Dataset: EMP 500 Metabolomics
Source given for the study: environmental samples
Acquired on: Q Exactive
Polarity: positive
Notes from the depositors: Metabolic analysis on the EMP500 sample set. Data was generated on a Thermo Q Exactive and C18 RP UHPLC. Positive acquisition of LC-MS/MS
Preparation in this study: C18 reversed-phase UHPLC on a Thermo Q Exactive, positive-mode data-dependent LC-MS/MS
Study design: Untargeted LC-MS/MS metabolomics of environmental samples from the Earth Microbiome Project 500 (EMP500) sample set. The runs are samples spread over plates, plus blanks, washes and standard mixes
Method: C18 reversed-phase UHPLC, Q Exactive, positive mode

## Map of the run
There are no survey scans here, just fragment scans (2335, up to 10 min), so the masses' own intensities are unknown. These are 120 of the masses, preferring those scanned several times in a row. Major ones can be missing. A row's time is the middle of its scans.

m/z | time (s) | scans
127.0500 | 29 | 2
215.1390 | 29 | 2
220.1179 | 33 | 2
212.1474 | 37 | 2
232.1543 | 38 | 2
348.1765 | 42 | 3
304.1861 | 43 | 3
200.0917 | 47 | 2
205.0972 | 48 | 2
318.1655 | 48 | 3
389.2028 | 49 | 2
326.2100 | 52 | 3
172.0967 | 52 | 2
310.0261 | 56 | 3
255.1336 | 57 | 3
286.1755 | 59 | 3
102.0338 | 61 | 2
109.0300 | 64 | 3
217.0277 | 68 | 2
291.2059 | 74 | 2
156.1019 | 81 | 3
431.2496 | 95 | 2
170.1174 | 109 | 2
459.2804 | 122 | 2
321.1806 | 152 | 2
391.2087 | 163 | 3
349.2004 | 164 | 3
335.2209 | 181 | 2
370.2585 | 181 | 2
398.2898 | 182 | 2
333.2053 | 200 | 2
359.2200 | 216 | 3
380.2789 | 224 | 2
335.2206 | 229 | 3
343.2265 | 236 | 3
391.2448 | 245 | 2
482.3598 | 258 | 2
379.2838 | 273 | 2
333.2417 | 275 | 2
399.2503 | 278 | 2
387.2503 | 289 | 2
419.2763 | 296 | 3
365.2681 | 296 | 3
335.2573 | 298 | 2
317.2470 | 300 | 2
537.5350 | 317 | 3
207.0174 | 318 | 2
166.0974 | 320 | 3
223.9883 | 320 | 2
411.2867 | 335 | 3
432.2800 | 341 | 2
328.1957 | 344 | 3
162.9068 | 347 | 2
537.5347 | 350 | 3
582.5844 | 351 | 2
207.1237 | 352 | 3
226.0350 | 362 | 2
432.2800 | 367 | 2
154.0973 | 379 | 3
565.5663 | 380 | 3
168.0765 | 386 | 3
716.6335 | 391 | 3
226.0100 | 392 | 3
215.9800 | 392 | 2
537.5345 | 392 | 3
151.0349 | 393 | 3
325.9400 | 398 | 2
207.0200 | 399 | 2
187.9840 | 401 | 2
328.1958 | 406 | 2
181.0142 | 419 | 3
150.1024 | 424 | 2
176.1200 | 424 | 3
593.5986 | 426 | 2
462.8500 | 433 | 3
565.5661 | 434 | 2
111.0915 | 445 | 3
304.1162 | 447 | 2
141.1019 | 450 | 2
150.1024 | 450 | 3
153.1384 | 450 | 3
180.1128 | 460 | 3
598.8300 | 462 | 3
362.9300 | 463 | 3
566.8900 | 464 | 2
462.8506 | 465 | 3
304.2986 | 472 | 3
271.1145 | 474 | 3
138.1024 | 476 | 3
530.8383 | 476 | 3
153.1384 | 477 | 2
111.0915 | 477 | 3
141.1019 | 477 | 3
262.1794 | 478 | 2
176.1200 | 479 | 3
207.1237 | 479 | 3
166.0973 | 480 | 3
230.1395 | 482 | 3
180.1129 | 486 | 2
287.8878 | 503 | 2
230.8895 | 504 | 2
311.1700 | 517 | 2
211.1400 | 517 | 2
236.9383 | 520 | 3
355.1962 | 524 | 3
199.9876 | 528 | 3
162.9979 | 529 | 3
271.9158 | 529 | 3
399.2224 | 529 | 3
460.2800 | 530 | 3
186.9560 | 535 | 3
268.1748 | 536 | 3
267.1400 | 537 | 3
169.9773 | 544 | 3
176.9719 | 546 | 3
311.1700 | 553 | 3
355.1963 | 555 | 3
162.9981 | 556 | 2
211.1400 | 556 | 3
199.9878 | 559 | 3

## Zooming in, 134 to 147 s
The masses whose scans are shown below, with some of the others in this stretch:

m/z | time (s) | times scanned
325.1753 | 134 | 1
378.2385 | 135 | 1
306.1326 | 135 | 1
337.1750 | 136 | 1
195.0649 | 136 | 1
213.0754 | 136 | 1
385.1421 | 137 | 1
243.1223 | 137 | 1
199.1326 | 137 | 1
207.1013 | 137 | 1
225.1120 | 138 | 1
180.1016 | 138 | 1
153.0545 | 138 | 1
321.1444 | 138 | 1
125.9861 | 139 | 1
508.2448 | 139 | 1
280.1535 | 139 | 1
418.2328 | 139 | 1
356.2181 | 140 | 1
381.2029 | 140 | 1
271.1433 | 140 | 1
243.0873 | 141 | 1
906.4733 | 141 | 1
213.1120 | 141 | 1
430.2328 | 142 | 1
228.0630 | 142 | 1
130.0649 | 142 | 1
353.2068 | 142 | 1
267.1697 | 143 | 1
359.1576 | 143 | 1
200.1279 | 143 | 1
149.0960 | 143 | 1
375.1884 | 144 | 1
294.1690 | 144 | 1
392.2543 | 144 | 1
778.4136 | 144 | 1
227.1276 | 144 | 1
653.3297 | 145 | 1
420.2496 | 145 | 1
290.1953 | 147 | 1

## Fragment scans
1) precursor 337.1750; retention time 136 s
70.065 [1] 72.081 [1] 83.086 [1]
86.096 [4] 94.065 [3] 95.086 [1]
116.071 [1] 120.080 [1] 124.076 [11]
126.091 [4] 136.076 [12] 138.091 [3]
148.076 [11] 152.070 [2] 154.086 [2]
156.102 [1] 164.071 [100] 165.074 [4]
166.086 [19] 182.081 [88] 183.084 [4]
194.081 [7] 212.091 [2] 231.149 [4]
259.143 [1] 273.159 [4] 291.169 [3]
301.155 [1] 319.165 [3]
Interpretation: Ion C17H25N2O5+, likely [M+H]+ of C17H24N2O5; structure open. This scan alone may not settle the call.
Peak assignments:
- 273.159 = C16H21N2O2+ loss of CH2O2 + H2O
- 194.081 = C10H12NO3+
- 182.081 = C9H12NO3+
- 166.086 = C9H12NO2+
- 164.071 = C9H10NO2+
- 148.076 = C9H10NO+
- 136.076 = C8H10NO+
- 126.091 = C7H12NO+
- 124.076 = C7H10NO+
- 86.096 = C5H12N+

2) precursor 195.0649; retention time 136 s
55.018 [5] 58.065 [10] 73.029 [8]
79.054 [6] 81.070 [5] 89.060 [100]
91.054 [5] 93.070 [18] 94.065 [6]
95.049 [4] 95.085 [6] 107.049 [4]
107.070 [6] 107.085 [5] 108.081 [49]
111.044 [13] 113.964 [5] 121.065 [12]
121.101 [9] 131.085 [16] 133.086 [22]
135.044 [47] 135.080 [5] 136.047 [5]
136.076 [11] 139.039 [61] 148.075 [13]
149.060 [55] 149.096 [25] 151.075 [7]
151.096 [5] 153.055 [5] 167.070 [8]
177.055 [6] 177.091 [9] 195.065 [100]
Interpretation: Composition C10H11O4+; not identified further.

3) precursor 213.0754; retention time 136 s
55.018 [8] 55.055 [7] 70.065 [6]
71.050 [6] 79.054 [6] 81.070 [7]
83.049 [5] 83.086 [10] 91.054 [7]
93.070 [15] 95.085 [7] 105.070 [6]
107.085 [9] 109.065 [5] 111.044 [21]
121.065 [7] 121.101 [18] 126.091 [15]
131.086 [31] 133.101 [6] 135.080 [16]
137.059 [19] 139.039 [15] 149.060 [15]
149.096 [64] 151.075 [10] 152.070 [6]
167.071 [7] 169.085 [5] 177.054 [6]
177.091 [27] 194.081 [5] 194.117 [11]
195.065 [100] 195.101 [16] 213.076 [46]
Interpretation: Ion C10H13O5+, likely [M+H]+ of C10H12O5; structure open.
Peak assignments:
- 213.076 = C10H13O5+ precursor
- 195.065 = C10H11O4+ loss of H2O
- 177.054 = C10H9O3+ loss of 2 H2O
- 169.085 = C9H13O3+ loss of CO2
- 167.071 = C9H11O3+ loss of CH2O2
- 151.075 = C9H11O2+ loss of CH2O3
- 149.060 = C9H9O2+ loss of CH2O2 + H2O
- 139.039 = C7H7O3+ loss of C3H6O2
- 137.059 = C8H9O2+ loss of C2H4O3
- 135.080 = C9H11O+ loss of CH2O4
- 121.065 = C8H9O+ loss of C2H4O4
- 111.044 = C6H7O2+
- 109.065 = C7H9O+
- 107.085 = C8H11+
- 105.070 = C8H9+
- 95.085 = C7H11+
- 93.070 = C7H9+
- 91.054 = C7H7+
- 83.086 = C6H11+
- 83.049 = C5H7O+
- 81.070 = C6H9+
- 79.054 = C6H7+
- 71.050 = C4H7O+
- 55.055 = C4H7+
- 55.018 = C3H3O+

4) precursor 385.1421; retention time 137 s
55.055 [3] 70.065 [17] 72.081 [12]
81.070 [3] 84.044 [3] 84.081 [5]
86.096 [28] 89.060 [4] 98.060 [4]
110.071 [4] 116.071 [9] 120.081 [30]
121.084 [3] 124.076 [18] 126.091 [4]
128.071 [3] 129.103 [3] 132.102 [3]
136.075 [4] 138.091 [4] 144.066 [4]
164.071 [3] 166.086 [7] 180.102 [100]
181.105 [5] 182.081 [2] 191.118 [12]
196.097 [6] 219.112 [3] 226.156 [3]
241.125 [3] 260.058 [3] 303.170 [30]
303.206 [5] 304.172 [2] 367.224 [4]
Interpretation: Fragments with one fitting formula: 124.076 C7H10NO+, 120.081 C8H10N+, 116.071 C5H10NO2+, 86.096 C5H12N+, 84.081 C5H10N+, 72.081 C4H10N+, 70.065 C4H8N+. Formula candidates: C17H25N2O6S+ 0.33. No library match.

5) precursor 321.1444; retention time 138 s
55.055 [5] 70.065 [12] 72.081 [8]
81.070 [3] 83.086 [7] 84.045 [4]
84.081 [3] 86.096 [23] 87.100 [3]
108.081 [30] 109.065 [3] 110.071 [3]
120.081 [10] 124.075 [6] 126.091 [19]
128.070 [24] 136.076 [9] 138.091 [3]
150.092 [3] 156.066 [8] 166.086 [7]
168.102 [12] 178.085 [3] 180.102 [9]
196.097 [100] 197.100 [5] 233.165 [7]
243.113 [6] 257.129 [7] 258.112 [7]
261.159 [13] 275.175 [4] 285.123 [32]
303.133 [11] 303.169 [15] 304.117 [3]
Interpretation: Tentative composition C16H21N2O5+.
Peak assignments:
- 303.133 = C16H19N2O4+ loss of H2O
- 285.123 = C16H17N2O3+ loss of 2 H2O
- 258.112 = C15H16NO3+ loss of CH5NO2
- 257.129 = C15H17N2O2+ loss of CH2O2 + H2O
- 243.113 = C14H15N2O2+ loss of C2H6O3
- 233.165 = C14H21N2O+ loss of C2O4
- 196.097 = C10H14NO3+
- 180.102 = C10H14NO2+
- 168.102 = C9H14NO2+
- 166.086 = C9H12NO2+
- 156.066 = C7H10NO3+
- 136.076 = C8H10NO+
- 128.070 = C6H10NO2+
- 126.091 = C7H12NO+
- 124.075 = C7H10NO+
- 120.081 = C8H10N+
- 108.081 = C7H10N+
- 86.096 = C5H12N+
- 83.086 = C6H11+
- 72.081 = C4H10N+
- 70.065 = C4H8N+
- 55.055 = C4H7+

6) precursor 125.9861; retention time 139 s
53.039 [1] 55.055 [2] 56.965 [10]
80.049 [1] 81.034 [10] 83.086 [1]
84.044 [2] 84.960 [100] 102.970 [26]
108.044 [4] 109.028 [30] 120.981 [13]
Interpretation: Likely calcium adduct ion: CaC3H4NO2+.

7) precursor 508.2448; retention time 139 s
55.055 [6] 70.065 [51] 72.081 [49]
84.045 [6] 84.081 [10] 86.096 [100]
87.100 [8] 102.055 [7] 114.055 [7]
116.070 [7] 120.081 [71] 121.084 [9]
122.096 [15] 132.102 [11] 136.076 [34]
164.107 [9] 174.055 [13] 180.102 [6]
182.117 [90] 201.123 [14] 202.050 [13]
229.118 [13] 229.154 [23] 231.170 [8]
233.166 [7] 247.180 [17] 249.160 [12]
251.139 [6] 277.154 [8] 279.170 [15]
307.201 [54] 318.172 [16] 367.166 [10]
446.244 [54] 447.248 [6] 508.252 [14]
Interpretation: Fragments with one fitting formula: 164.107 C10H14NO+, 122.096 C8H12N+, 120.081 C8H10N+, 116.070 C5H10NO2+, 114.055 C5H8NO2+, 102.055 C4H8NO2+, 86.096 C5H12N+, 84.081 C5H10N+, 84.045 C4H6NO+, 72.081 C4H10N+, 70.065 C4H8N+, 55.055 C4H7+. No confident formula. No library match.

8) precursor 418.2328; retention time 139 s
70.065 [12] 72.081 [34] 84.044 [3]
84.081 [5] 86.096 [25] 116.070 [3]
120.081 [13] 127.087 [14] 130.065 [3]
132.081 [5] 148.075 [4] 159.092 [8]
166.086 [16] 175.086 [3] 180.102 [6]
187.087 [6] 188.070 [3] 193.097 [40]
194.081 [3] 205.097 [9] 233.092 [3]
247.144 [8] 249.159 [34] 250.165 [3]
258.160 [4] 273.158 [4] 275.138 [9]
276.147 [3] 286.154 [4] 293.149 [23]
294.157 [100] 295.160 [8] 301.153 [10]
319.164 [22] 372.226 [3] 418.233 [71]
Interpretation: Formula candidates: C22H32N3O5+ 0.78. The first would be C22H31N3O5 as [M+H]+. Under C22H32N3O5+: fragment formulas: 319.164 C17H23N2O4+, 301.153 C17H21N2O3+, 293.149 C15H21N2O4+, 275.138 C15H19N2O3+, 273.158 C16H21N2O2+, 258.160 C15H20N3O+, 249.159 C14H21N2O2+, 247.144 C14H19N2O2+, 205.097 C11H13N2O2+, 193.097 C10H13N2O2+, 187.087 C11H11N2O+, 180.102 C10H14NO2+, 166.086 C9H12NO2+, 159.092 C10H11N2+, 132.081 C9H10N+, 127.087 C6H11N2O+, 120.081 C8H10N+, 86.096 C5H12N+, 84.081 C5H10N+, 72.081 C4H10N+, 70.065 C4H8N+. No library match.

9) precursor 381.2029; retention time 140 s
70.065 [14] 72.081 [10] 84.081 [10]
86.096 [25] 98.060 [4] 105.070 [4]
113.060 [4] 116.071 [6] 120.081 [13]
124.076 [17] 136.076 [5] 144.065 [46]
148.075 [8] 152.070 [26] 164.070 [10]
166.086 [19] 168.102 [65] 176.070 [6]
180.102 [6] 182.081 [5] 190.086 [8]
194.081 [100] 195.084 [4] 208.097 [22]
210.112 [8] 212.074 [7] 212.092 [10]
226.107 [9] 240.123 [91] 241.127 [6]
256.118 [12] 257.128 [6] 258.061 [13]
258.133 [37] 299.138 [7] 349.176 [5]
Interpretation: Reads as metal adduct ion.

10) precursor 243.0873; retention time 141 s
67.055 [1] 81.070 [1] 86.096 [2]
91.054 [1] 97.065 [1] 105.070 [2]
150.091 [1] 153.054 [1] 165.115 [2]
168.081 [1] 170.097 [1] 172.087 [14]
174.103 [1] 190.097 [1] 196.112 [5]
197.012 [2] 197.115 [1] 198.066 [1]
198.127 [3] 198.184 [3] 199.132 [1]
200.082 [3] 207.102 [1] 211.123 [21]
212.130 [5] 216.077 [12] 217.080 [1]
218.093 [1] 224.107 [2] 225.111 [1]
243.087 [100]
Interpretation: Composition C12H11N4O2+; not identified further.

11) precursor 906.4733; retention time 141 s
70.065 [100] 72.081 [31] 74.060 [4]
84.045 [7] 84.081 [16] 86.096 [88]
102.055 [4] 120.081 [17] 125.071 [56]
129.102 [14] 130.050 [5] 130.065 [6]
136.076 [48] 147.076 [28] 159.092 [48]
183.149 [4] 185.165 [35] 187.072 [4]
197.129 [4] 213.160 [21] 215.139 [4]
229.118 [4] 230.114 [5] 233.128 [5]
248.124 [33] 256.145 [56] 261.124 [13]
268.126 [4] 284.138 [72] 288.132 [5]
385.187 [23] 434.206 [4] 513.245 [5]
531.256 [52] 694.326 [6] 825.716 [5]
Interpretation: Tentatively CCC(C)C(N)C(=O)NC(C(=O)NC(Cc1ccc(O)cc1)C(=O)N1CCCC1C(=O)NC(Cc1c[nH]c2ccccc12)C(=O)NC(C(=O)NC(CCC(N)=O)C(=O)O)C(C)O)C(C)C or a related isomer (C45H63N9O11, [M+H]+).
Peak assignments:
- 288.132 = C11H14N9O+
- 284.138 = C16H18N3O2+
- 261.124 = C14H17N2O3+
- 256.145 = C15H18N3O+
- 233.128 = C13H17N2O2+
- 213.160 = C11H21N2O2+
- 187.072 = C8H7N6+
- 185.165 = C10H21N2O+
- 183.149 = C10H19N2O+
- 159.092 = C10H11N2+
- 147.076 = C5H11N2O3+
- 136.076 = C8H10NO+
- 130.065 = C9H8N+
- 130.050 = C5H8NO3+
- 129.102 = C6H13N2O+
- 125.071 = C6H9N2O+
- 120.081 = C8H10N+
- 102.055 = C4H8NO2+
- 86.096 = C5H12N+
- 84.081 = C5H10N+
- 84.045 = C4H6NO+
- 72.081 = C4H10N+
- 70.065 = C4H8N+
Structure candidates for C45H63N9O11 [M+H]+, most likely first:
- CCC(C)C(N)C(=O)NC(C(=O)NC(Cc1ccc(O)cc1)C(=O)N1CCCC1C(=O)NC(Cc1c[nH]c2ccccc12)C(=O)NC(C(=O)NC(CCC(N)=O)C(=O)O)C(C)O)C(C)C, p=28%
- CC(C)CC(N)C(=O)NC(C(=O)NC(Cc1ccc(O)cc1)C(=O)N1CCCC1C(=O)NC(Cc1c[nH]c2ccccc12)C(=O)NC(C(=O)NC(CCC(N)=O)C(=O)O)C(C)O)C(C)C (in silico), p=6%
- something else, p=66%

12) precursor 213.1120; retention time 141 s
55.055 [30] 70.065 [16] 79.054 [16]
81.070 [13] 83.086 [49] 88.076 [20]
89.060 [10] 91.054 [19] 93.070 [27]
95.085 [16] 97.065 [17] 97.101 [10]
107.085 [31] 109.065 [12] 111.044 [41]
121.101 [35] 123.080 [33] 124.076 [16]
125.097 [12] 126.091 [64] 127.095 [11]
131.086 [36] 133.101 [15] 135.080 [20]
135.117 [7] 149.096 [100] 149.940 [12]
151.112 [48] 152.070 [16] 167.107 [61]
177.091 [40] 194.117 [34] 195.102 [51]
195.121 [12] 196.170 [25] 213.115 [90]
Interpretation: Neutral losses: H2O to 195.102, 2 H2O to 177.091, CH2O2 to 167.107, CH2O2 + H2O to 149.096. Fragments with one fitting formula: 149.096 C10H13O+, 135.117 C10H15+, 135.080 C9H11O+, 133.101 C10H13+, 125.097 C8H13O+, 121.101 C9H13+, 111.044 C6H7O2+, 109.065 C7H9O+, 107.085 C8H11+, 97.101 C7H13+, 97.065 C6H9O+, 95.085 C7H11+, 93.070 C7H9+, 91.054 C7H7+, 89.060 C4H9O2+, 88.076 C4H10NO+, 83.086 C6H11+, 81.070 C6H9+, 79.054 C6H7+, 70.065 C4H8N+, 55.055 C4H7+. No confident formula. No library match.

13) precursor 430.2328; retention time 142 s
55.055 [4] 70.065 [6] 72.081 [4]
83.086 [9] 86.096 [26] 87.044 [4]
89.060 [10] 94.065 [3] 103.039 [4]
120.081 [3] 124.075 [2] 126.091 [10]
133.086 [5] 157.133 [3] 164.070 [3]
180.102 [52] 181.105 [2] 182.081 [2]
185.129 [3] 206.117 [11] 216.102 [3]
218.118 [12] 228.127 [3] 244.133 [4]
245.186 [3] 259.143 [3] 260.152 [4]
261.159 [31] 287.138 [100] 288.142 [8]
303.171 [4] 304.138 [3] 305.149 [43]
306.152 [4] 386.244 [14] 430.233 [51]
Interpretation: Tentative composition C23H32N3O5+.
Peak assignments:
- 430.233 = C23H32N3O5+ precursor
- 386.244 = C22H32N3O3+ loss of CO2
- 305.149 = C16H21N2O4+
- 287.138 = C16H19N2O3+
- 261.159 = C15H21N2O2+
- 218.118 = C13H16NO2+
- 206.117 = C12H16NO2+
- 180.102 = C10H14NO2+
- 126.091 = C7H12NO+
- 87.044 = C4H7O2+
- 86.096 = C5H12N+
- 83.086 = C6H11+
- 72.081 = C4H10N+
- 70.065 = C4H8N+
- 55.055 = C4H7+

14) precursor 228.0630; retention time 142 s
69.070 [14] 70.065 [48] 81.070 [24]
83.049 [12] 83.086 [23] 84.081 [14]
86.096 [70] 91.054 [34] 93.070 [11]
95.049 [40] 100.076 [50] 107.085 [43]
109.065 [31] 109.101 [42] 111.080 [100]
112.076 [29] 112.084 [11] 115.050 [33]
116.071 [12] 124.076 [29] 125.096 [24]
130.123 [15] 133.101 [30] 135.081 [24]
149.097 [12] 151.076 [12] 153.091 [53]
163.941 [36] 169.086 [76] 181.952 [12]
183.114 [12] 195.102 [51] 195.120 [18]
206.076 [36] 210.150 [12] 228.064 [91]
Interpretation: Tentative composition C11H11NNaO3+. Another ion of the same compound would help confirm this.

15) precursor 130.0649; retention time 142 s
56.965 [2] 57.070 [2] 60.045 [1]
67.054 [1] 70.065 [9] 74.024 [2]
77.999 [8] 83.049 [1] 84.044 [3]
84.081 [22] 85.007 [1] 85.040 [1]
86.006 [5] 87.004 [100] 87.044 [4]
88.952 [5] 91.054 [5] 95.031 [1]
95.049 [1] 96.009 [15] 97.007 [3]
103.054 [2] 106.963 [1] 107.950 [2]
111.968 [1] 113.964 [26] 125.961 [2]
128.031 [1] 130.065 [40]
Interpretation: Tentative composition C9H8N+. This scan alone may not settle the call. Much of the strong signal is not assigned to this ion.

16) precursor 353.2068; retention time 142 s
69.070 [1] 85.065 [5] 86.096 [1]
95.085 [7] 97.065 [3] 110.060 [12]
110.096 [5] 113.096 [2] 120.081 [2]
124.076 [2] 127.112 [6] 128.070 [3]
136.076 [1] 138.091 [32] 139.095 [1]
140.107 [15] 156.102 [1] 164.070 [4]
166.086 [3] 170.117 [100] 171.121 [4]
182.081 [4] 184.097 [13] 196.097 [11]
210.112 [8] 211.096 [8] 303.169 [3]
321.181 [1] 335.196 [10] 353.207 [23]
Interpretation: Ion C18H29N2O5+, likely [M+H]+ of C18H28N2O5; structure open. This scan alone may not settle the call.
Peak assignments:
- 353.207 = C18H29N2O5+ precursor
- 335.196 = C18H27N2O4+ loss of H2O
- 211.096 = C11H15O4+
- 210.112 = C11H16NO3+
- 196.097 = C10H14NO3+
- 184.097 = C9H14NO3+
- 182.081 = C9H12NO3+
- 170.117 = C9H16NO2+
- 164.070 = C9H10NO2+
- 140.107 = C8H14NO+
- 138.091 = C8H12NO+
- 127.112 = C8H15O+
- 110.096 = C7H12N+
- 110.060 = C6H8NO+
- 95.085 = C7H11+
- 85.065 = C5H9O+

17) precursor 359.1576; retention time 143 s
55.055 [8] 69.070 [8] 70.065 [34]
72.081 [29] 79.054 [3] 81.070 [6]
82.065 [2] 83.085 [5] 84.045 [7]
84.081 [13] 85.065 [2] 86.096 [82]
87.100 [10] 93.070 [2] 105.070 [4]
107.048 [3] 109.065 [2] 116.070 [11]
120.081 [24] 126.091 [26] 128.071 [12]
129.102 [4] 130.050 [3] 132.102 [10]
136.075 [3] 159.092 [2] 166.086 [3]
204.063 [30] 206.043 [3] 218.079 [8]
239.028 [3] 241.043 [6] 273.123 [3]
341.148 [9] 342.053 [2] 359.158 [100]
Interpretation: Neutral losses: H2O to 341.148. Fragments with one fitting formula: 128.071 C6H10NO2+, 126.091 C7H12NO+, 120.081 C8H10N+, 116.070 C5H10NO2+, 86.096 C5H12N+, 84.081 C5H10N+, 84.045 C4H6NO+, 83.085 C6H11+, 81.070 C6H9+, 72.081 C4H10N+, 70.065 C4H8N+, 69.070 C5H9+, 55.055 C4H7+. Formula candidates: C12H28N2O8P+ 0.21. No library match.

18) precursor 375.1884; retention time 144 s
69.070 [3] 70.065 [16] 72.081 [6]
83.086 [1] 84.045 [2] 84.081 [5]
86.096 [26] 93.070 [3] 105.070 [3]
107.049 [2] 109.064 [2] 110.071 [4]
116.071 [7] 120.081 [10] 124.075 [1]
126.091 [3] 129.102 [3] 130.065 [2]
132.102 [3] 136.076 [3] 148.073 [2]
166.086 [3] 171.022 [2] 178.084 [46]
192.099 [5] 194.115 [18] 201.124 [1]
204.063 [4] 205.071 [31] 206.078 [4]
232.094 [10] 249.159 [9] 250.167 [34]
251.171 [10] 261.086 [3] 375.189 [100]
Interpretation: Elutes with scan 16, and the two masses fit one molecule, C18H28N2O5, as [M+H]+ there and [M+Na]+ here. Going by this scan only: Tentative composition C15H27N4O7+. This spectrum alone may not be enough to confirm it.
Peak assignments:
- 375.189 = C15H27N4O7+ precursor
- 261.086 = C13H13N2O4+
- 250.167 = C14H22N2O2+•
- 249.159 = C14H21N2O2+
- 206.078 = C6H12N3O5+
- 205.071 = C8H13O6+
- 166.086 = C9H12NO2+
- 136.076 = C8H10NO+
- 132.102 = C6H14NO2+
- 129.102 = C6H13N2O+
- 126.091 = C7H12NO+
- 120.081 = C8H10N+
- 116.071 = C5H10NO2+
- 110.071 = C5H8N3+
- 105.070 = C8H9+
- 93.070 = C7H9+
- 86.096 = C5H12N+
- 84.081 = C5H10N+
- 72.081 = C4H10N+
- 70.065 = C4H8N+
- 69.070 = C5H9+
Structure candidates for C15H26N4O7 [M+H]+, most likely first:
- Leu-Asn-Glu, CC(C)CC(N)C(=O)NC(CC(N)=O)C(=O)NC(CCC(=O)O)C(=O)O, p=14%
- Ile-Asn-Glu, CCC(C)C(N)C(=O)NC(CC(N)=O)C(=O)NC(CCC(=O)O)C(=O)O, p=3%
- something else, p=83%

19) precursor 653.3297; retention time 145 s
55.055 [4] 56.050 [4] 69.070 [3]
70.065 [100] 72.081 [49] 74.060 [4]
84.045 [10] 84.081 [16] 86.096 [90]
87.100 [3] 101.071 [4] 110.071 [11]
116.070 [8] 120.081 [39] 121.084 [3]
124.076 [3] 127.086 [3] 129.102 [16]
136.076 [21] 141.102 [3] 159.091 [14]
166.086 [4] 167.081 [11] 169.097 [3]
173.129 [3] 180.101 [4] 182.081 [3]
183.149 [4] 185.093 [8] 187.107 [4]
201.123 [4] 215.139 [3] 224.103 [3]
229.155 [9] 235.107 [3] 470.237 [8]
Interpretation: Ion C33H45N6O8+, likely [M+H]+ of C33H44N6O8; structure open. This scan alone may not settle the call.
Peak assignments:
- 229.155 = C11H21N2O3+
- 185.093 = C8H13N2O3+
- 183.149 = C10H19N2O+
- 167.081 = C8H11N2O2+
- 159.091 = C10H11N2+
- 136.076 = C8H10NO+
- 129.102 = C6H13N2O+
- 120.081 = C8H10N+
- 116.070 = C5H10NO2+
- 110.071 = C5H8N3+
- 86.096 = C5H12N+
- 84.081 = C5H10N+
- 84.045 = C4H6NO+
- 72.081 = C4H10N+
- 70.065 = C4H8N+
- 55.055 = C4H7+
Structure candidates for C33H44N6O8 [M+H]+, most likely first:
- CC(C)C(NC(=O)C(CO)NC(=O)C1CCCN1C(=O)CNC(=O)C(N)Cc1ccccc1)C(=O)NC(Cc1ccccc1)C(=O)O (in silico), p=16%
- something else, p=84%

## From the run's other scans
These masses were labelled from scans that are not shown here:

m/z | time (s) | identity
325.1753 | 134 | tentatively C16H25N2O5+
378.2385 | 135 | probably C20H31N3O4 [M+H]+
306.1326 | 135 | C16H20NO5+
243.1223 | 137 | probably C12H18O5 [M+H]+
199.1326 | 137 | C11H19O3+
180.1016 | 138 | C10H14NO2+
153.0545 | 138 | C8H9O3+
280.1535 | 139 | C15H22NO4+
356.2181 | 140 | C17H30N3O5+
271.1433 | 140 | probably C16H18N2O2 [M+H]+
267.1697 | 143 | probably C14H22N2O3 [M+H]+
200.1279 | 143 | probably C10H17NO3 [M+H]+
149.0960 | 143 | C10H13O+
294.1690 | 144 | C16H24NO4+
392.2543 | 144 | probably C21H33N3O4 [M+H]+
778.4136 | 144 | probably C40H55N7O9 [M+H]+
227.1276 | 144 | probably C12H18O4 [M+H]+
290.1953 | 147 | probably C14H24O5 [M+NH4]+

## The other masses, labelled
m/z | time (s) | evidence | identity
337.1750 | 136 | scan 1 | probably C17H24N2O5 [M+H]+
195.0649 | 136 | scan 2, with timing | probably [M+H-H2O]+ of the molecule that gives 213.0754 (C10H12O5)
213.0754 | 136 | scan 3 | probably C10H12O5 [M+H]+
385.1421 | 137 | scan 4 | unknown
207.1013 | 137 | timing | probably [M+H-2H2O]+ of the molecule that gives 243.1223 (C12H18O5)
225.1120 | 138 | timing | probably [M+H-H2O]+ of the molecule that gives 243.1223 (C12H18O5)
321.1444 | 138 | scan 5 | tentatively C16H21N2O5+
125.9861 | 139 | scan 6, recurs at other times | probably a calcium adduct ion (perhaps background, or a peak's tail)
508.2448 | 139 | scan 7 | unknown
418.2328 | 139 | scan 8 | unknown
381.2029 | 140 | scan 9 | probably a metal adduct ion
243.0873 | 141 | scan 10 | probably C12H11N4O2+
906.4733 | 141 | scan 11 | tentatively CCC(C)C(N)C(=O)NC(C(=O)NC(Cc1ccc(O)cc1)C(=O)N1CCCC1C(=O)NC(Cc1c[nH]c2ccccc12)C(=O)NC(C(=O)NC(CCC(N)=O)C(=O)O)C(C)O)C(C)C or an isomer, C45H63N9O11 [M+H]+
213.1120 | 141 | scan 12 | unknown
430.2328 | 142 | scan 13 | tentatively C23H32N3O5+
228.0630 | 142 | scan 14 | tentatively C11H11NNaO3+
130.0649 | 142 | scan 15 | tentatively C9H8N+ (the spectrum may be mixed)
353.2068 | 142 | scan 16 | probably C18H28N2O5 [M+H]+
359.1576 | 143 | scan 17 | unknown
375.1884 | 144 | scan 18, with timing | tentatively C15H27N4O7+, though it may just be [M+Na]+ of the molecule that gives 353.2068 (C18H28N2O5)
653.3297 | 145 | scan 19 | probably C33H44N6O8 [M+H]+
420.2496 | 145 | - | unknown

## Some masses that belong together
- At 136 s, 2 masses probably come from one molecule, C10H12O5: 213.0754 [M+H]+ and 195.0649 [M+H-H2O]+.
- At 137 s, 3 masses probably come from one molecule, C12H18O5: 243.1223 [M+H]+, 225.1120 [M+H-H2O]+ and 207.1013 [M+H-2H2O]+.